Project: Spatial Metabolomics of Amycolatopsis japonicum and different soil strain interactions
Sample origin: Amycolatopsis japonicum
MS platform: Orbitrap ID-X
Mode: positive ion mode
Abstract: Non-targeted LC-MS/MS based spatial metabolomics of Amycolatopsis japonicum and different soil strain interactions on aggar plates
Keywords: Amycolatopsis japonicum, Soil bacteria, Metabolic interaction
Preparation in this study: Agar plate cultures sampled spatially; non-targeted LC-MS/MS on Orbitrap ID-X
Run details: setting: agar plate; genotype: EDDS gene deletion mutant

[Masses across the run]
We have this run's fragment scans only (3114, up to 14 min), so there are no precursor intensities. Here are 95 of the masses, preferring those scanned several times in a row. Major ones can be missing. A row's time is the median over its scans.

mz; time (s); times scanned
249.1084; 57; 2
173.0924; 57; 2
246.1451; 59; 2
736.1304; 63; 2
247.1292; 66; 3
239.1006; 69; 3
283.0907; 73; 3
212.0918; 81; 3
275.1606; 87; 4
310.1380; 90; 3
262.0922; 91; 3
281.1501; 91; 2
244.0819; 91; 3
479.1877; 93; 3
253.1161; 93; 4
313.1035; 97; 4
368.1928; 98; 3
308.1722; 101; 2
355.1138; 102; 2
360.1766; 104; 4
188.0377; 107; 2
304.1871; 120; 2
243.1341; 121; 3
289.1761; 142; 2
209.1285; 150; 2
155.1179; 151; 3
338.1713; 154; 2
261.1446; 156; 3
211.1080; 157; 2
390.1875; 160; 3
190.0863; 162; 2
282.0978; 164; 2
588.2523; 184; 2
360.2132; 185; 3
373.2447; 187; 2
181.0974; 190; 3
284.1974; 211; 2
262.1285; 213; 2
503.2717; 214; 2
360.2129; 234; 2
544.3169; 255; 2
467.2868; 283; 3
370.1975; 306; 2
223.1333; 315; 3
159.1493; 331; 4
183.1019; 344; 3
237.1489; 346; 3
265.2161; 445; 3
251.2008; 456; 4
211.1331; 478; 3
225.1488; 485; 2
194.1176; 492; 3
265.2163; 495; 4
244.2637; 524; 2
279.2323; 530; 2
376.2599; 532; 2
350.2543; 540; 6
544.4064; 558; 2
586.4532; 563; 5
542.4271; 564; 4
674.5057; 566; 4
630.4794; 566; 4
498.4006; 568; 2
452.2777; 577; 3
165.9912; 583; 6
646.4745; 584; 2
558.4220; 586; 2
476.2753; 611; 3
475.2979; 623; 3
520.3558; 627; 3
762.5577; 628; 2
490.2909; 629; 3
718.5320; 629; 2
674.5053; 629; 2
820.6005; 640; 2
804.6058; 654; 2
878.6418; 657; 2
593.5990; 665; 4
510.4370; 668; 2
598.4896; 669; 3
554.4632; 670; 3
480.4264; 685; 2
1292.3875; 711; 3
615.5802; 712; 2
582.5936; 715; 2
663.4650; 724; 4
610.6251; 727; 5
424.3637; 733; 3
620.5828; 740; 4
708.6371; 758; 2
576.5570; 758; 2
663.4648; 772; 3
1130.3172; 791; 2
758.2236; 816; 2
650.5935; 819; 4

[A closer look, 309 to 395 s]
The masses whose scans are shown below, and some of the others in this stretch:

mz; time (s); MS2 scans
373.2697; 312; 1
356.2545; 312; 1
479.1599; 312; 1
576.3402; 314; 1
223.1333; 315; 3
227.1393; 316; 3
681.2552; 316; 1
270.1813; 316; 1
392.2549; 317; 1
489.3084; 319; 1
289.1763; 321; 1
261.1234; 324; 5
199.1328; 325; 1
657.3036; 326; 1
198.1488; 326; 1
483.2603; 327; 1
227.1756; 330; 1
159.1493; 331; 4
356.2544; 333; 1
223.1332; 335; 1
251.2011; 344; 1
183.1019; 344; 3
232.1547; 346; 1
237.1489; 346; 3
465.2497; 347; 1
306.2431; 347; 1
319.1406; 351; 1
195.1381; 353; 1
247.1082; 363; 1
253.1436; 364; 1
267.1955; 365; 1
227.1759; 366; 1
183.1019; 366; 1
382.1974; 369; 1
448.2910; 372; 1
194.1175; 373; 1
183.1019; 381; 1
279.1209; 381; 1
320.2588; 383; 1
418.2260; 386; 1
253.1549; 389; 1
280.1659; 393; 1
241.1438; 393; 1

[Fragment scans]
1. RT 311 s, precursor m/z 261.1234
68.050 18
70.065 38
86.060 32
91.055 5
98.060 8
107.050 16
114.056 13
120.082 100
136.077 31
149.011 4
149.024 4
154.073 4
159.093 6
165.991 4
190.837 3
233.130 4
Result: Ion C14H17N2O3+, likely [M+H]+ of C14H16N2O3; structure open. Likely class: Carboxylic acids and derivatives.
Fragment ions:
  136.077 = C8H10NO+
  120.082 = C8H10N+
  114.056 = C5H8NO2+
  107.050 = C7H7O+
  98.060 = C5H8NO+
  91.055 = C7H7+
  86.060 = C4H8NO+
  70.065 = C4H8N+
  68.050 = C4H6N+

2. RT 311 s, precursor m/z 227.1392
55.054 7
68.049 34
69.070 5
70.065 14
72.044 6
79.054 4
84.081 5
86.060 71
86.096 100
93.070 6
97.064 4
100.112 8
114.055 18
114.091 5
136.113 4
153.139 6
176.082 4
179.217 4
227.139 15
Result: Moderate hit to cyclo(L-Leu-L-4-Hyp), CC(C)CC1NC(=O)C2CC(O)CN2C1=O; C11H18N2O3 as [M+H]+. The formula is firmer than the structure.
Fragment ions:
  227.139 = C11H19N2O3+ (precursor)
  153.139 = C9H17N2+
  136.113 = C9H14N+
  114.091 = C6H12NO+
  114.055 = C5H8NO2+
  93.070 = C7H9+
  86.096 = C5H12N+
  86.060 = C4H8NO+
  72.044 = C3H6NO+
  70.065 = C4H8N+
  69.070 = C5H9+
  68.049 = C4H6N+

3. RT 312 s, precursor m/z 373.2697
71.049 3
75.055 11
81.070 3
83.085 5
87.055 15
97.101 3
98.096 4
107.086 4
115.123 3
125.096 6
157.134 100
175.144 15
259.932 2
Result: Ion C19H37N2O5+, likely [M+H]+ of C19H36N2O5; structure open. Likely class: Carboxylic acids and derivatives.
Fragment ions:
  175.144 = C8H19N2O2+
  157.134 = C8H17N2O+
  125.096 = C8H13O+
  87.055 = C3H7N2O+
  83.085 = C6H11+
  75.055 = C2H7N2O+

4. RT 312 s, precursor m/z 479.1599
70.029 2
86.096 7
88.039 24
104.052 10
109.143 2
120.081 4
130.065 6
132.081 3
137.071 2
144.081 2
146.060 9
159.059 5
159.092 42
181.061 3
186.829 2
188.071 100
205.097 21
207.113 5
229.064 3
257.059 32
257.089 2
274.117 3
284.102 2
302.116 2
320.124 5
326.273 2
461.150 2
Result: Ion C21H27N4O7S+, likely [M+H]+ of C21H26N4O7S; structure open. Likely class: Polypeptides.
Fragment ions:
  320.124 = C15H18N3O5+
  207.113 = C11H15N2O2+
  205.097 = C11H13N2O2+
  188.071 = C11H10NO2+
  159.092 = C10H11N2+
  159.059 = C6H11N2OS+
  146.060 = C9H8NO+
  130.065 = C9H8N+
  104.052 = C4H10NS+
  88.039 = C3H6NO2+
  86.096 = C5H12N+
Chance of each structure for C21H26N4O7S [M+H]+:
  22% CSCCC(NC=O)C(=O)NC(CC(=O)O)C(=O)NC(Cc1c[nH]c2ccccc12)C(=O)O (in silico)
  78% none of these

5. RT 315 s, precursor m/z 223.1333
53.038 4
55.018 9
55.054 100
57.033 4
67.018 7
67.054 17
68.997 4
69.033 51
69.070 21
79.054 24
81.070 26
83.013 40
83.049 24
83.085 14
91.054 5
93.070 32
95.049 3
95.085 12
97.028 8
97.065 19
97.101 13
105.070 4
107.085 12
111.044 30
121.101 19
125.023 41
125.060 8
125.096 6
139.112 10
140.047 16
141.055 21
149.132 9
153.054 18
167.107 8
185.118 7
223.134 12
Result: The ion is C13H19O3+.
Fragment ions:
  223.134 = C13H19O3+ (precursor)
  185.118 = C10H17O3+
  167.107 = C10H15O2+
  153.054 = C8H9O3+
  149.132 = C11H17+
  141.055 = C7H9O3+
  140.047 = C7H8O3+•
  139.112 = C9H15O+
  125.096 = C8H13O+
  125.060 = C7H9O2+
  125.023 = C6H5O3+
  121.101 = C9H13+
  111.044 = C6H7O2+
  107.085 = C8H11+
  97.101 = C7H13+
  97.065 = C6H9O+
  97.028 = C5H5O2+
  95.085 = C7H11+
  93.070 = C7H9+
  91.054 = C7H7+
  83.085 = C6H11+
  83.049 = C5H7O+
  83.013 = C4H3O2+
  81.070 = C6H9+
  79.054 = C6H7+
  69.070 = C5H9+
  69.033 = C4H5O+
  67.054 = C5H7+
  67.018 = C4H3O+
  55.054 = C4H7+
  55.018 = C3H3O+
  53.038 = C4H5+

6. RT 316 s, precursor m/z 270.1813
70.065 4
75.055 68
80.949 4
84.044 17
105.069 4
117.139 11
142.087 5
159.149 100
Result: Best ion formula, uncertain: C13H24N3O3+.
Fragment ions:
  159.149 = C8H19N2O+
  142.087 = C7H12NO2+
  117.139 = C6H17N2+
  105.069 = C8H9+
  84.044 = C4H6NO+
  75.055 = C2H7N2O+
  70.065 = C4H8N+

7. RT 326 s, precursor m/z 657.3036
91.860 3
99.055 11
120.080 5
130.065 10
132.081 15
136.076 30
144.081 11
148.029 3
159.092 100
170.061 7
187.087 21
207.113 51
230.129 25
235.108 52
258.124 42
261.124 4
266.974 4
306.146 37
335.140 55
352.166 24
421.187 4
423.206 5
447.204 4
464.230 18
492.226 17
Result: Ion C35H41N6O7+, likely [M+H]+ of C35H40N6O7; structure open. Likely class: Polypeptides.
Fragment ions:
  423.206 = C28H27N2O2+
  352.166 = C20H22N3O3+
  335.140 = C20H19N2O3+
  306.146 = C17H22O5+•
  258.124 = C14H16N3O2+
  235.108 = C12H15N2O3+
  230.129 = C13H16N3O+
  207.113 = C11H15N2O2+
  187.087 = C11H11N2O+
  159.092 = C10H11N2+
  144.081 = C10H10N+
  136.076 = C8H10NO+
  132.081 = C9H10N+
  130.065 = C9H8N+
  120.080 = C8H10N+
  99.055 = C4H7N2O+

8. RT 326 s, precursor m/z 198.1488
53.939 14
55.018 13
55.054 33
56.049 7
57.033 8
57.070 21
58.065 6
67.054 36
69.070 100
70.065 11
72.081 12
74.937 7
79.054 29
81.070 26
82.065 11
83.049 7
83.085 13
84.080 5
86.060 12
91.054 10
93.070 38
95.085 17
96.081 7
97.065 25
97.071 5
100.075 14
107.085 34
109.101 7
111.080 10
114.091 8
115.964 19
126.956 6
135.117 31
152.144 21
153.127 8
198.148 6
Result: The ion is C11H20NO2+.
Fragment ions:
  198.148 = C11H20NO2+ (precursor)
  153.127 = C10H17O+
  152.144 = C10H18N+
  135.117 = C10H15+
  114.091 = C6H12NO+
  111.080 = C7H11O+
  109.101 = C8H13+
  107.085 = C8H11+
  100.075 = C5H10NO+
  97.065 = C6H9O+
  96.081 = C6H10N+
  95.085 = C7H11+
  93.070 = C7H9+
  91.054 = C7H7+
  86.060 = C4H8NO+
  84.080 = C5H10N+
  83.085 = C6H11+
  83.049 = C5H7O+
  82.065 = C5H8N+
  81.070 = C6H9+
  79.054 = C6H7+
  72.081 = C4H10N+
  70.065 = C4H8N+
  69.070 = C5H9+
  67.054 = C5H7+
  58.065 = C3H8N+
  57.070 = C4H9+
  57.033 = C3H5O+
  56.049 = C3H6N+
  55.054 = C4H7+
  55.018 = C3H3O+

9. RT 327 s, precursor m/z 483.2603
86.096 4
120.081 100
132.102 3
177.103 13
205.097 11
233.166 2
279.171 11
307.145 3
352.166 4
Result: Ion C26H35N4O5+, likely [M+H]+ of C26H34N4O5; structure open.
Fragment ions:
  279.171 = C15H23N2O3+
  205.097 = C11H13N2O2+
  177.103 = C10H13N2O+
  120.081 = C8H10N+
  86.096 = C5H12N+

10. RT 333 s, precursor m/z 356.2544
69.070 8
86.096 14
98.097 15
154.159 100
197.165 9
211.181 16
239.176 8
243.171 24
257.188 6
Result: Ion C18H34N3O4+, likely [M+H]+ of C18H33N3O4; structure open.
Fragment ions:
  243.171 = C12H23N2O3+
  239.176 = C13H23N2O2+
  211.181 = C12H23N2O+
  197.165 = C11H21N2O+
  154.159 = C10H20N+
  98.097 = C6H12N+
  86.096 = C5H12N+
  69.070 = C5H9+

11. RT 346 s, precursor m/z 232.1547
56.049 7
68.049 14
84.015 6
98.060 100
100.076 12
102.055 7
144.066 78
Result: The ion is C11H22NO4+.
Fragment ions:
  144.066 = C6H10NO3+
  102.055 = C4H8NO2+
  100.076 = C5H10NO+
  98.060 = C5H8NO+
  68.049 = C4H6N+
  56.049 = C3H6N+

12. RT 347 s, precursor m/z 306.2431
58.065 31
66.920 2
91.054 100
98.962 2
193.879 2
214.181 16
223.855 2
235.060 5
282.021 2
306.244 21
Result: Ion C19H32NO2+, likely [M]+ of C19H32NO2; structure open. Likely class: Benzene and substituted derivatives.
Fragment ions:
  306.244 = C19H32NO2+ (precursor)
  214.181 = C12H24NO2+
  91.054 = C7H7+
  58.065 = C3H8N+
Chance of each structure for C19H32NO2 [M]+:
  21% C[N+](C)(CCCCCCCCCC(=O)O)Cc1ccccc1 (in silico)
  79% none of these

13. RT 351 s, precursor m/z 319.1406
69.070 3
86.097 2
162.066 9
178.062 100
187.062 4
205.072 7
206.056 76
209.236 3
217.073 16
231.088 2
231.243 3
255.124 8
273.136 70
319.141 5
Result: Ion C15H19N4O4+, likely [M+H]+ of C15H18N4O4; structure open. Likely class: Carboxylic acids and derivatives.
Fragment ions:
  319.141 = C15H19N4O4+ (precursor)
  255.124 = C14H15N4O+
  217.073 = C10H9N4O2+
  206.056 = C9H8N3O3+
  205.072 = C9H9N4O2+
  187.062 = C9H7N4O+
  178.062 = C8H8N3O2+
  162.066 = C8H8N3O+
Chance of each structure for C15H18N4O4 [M+H]+:
  15% CCC(C)C(NC(=O)c1ccc2nc(C)[nH]c(=O)c2n1)C(=O)O (in silico)
  85% none of these

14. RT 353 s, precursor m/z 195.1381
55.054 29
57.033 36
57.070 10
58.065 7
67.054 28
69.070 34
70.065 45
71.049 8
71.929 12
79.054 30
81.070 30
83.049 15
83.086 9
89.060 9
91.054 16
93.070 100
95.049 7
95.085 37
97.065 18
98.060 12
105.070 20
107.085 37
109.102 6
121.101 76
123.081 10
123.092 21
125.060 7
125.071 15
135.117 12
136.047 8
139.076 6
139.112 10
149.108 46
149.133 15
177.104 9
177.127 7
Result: Precursor loses CH2O2 to 149.133, C2H4O2 to 135.117. Fragments with one fitting formula: 149.133 C11H17+, 149.108 C9H13N2+, 139.112 C9H15O+, 139.076 C8H11O2+, 135.117 C10H15+, 125.071 C6H9N2O+, 123.092 C7H11N2+, 121.101 C9H13+, 107.085 C8H11+, 105.070 C8H9+, 97.065 C6H9O+, 95.085 C7H11+, 95.049 C6H7O+, 93.070 C7H9+, 91.054 C7H7+, 89.060 C4H9O2+, 83.086 C6H11+, 83.049 C5H7O+, 81.070 C6H9+, 79.054 C6H7+, 71.049 C4H7O+, 69.070 C5H9+, 67.054 C5H7+, 58.065 C3H8N+, 57.070 C4H9+, 57.033 C3H5O+, 55.054 C4H7+.

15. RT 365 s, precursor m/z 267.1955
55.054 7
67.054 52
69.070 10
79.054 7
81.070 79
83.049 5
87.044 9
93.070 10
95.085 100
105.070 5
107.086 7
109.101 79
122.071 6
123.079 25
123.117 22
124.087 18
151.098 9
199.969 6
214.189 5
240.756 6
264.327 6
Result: The ion is C16H27O3+.
Fragment ions:
  123.117 = C9H15+
  109.101 = C8H13+
  107.086 = C8H11+
  105.070 = C8H9+
  95.085 = C7H11+
  93.070 = C7H9+
  87.044 = C4H7O2+
  83.049 = C5H7O+
  81.070 = C6H9+
  79.054 = C6H7+
  69.070 = C5H9+
  67.054 = C5H7+
  55.054 = C4H7+

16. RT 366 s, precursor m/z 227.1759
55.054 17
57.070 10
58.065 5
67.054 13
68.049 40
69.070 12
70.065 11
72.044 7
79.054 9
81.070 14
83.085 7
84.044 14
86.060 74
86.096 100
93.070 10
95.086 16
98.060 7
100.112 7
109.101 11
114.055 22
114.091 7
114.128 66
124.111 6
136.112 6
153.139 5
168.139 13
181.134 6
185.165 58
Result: Ion C12H23N2O2+, likely [M+H]+ of C12H22N2O2; structure open. Likely class: Carboxylic acids and derivatives.
Fragment ions:
  185.165 = C10H21N2O+
  181.134 = C10H17N2O+
  168.139 = C10H18NO+
  153.139 = C9H17N2+
  136.112 = C9H14N+
  124.111 = C8H14N+
  114.128 = C7H16N+
  114.091 = C6H12NO+
  114.055 = C5H8NO2+
  109.101 = C8H13+
  100.112 = C6H14N+
  98.060 = C5H8NO+
  95.086 = C7H11+
  93.070 = C7H9+
  86.096 = C5H12N+
  86.060 = C4H8NO+
  84.044 = C4H6NO+
  83.085 = C6H11+
  81.070 = C6H9+
  79.054 = C6H7+
  72.044 = C3H6NO+
  70.065 = C4H8N+
  69.070 = C5H9+
  68.049 = C4H6N+
  67.054 = C5H7+
  58.065 = C3H8N+
  57.070 = C4H9+
  55.054 = C4H7+
Chance of each structure for C12H22N2O2 [M+H]+:
  48% Cyclo(L-leucyl-leucyl), CC(C)CC1NC(=O)C(CC(C)C)NC1=O
  4% Cyclo-(Leu-Ile), CCC(C)C1N=C(O)C(CC(C)C)N=C1O
  48% none of these

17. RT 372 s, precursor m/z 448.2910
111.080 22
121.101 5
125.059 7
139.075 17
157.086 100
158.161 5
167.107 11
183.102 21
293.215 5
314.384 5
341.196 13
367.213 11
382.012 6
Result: Ion C22H42NO8+, likely [M+NH4]+ of C22H38O8; structure open.
Fragment ions:
  367.213 = C20H31O6+
  183.102 = C10H15O3+
  167.107 = C10H15O2+
  157.086 = C8H13O3+
  139.075 = C8H11O2+
  125.059 = C7H9O2+
  121.101 = C9H13+
  111.080 = C7H11O+

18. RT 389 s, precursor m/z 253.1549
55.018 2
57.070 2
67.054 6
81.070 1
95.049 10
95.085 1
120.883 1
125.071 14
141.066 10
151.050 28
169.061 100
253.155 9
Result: Ion C13H21N2O3+, likely [M+H]+ of C13H20N2O3; structure open.
Fragment ions:
  253.155 = C13H21N2O3+ (precursor)
  169.061 = C7H9N2O3+
  151.050 = C7H7N2O2+
  141.066 = C6H9N2O2+
  125.071 = C6H9N2O+
  95.049 = C6H7O+
  67.054 = C5H7+

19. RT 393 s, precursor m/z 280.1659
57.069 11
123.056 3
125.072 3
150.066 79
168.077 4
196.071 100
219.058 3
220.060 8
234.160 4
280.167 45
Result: Ion C14H22N3O3+, likely [M+H]+ of C14H21N3O3; structure open.
Fragment ions:
  280.167 = C14H22N3O3+ (precursor)
  196.071 = C8H10N3O3+
  168.077 = C7H10N3O2+
  150.066 = C7H8N3O+
  57.069 = C4H9+

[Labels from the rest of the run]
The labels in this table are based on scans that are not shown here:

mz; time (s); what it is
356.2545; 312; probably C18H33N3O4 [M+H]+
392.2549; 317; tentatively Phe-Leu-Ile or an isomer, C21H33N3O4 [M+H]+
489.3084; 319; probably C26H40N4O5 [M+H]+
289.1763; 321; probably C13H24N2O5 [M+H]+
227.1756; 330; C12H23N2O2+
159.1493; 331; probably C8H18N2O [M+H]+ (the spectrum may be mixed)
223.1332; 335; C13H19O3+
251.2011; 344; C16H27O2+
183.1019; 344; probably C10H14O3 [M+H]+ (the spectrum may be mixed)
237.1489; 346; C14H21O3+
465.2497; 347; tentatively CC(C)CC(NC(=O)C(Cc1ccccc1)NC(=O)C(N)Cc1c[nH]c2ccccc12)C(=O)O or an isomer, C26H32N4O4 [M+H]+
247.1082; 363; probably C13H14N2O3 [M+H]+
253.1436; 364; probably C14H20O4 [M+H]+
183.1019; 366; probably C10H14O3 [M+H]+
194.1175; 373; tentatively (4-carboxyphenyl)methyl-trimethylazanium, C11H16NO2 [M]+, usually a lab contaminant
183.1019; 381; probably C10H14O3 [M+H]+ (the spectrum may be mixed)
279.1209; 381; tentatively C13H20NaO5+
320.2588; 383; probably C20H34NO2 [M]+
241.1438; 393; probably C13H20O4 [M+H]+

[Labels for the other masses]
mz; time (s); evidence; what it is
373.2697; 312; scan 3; probably C19H36N2O5 [M+H]+
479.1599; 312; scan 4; probably C21H26N4O7S [M+H]+
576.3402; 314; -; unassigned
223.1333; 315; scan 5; C13H19O3+
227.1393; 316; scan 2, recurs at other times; tentatively cyclo(L-Leu-L-4-Hyp) or an isomer, C11H18N2O3 [M+H]+ (perhaps background, or a peak's tail)
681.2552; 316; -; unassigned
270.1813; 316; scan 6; tentatively C13H24N3O3+
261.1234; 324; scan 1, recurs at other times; probably C14H16N2O3 [M+H]+ (perhaps background, or a peak's tail)
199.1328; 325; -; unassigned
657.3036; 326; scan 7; probably C35H40N6O7 [M+H]+
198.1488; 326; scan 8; C11H20NO2+
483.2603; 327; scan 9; probably C26H34N4O5 [M+H]+
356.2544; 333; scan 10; probably C18H33N3O4 [M+H]+
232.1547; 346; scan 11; C11H22NO4+
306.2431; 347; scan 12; probably C19H32NO2 [M]+
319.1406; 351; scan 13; probably C15H18N4O4 [M+H]+
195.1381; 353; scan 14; unassigned
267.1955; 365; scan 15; C16H27O3+
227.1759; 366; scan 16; probably C12H22N2O2 [M+H]+
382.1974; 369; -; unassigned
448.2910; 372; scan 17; probably C22H38O8 [M+NH4]+
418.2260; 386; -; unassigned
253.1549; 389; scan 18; probably C13H20N2O3 [M+H]+
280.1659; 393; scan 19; probably C14H21N3O3 [M+H]+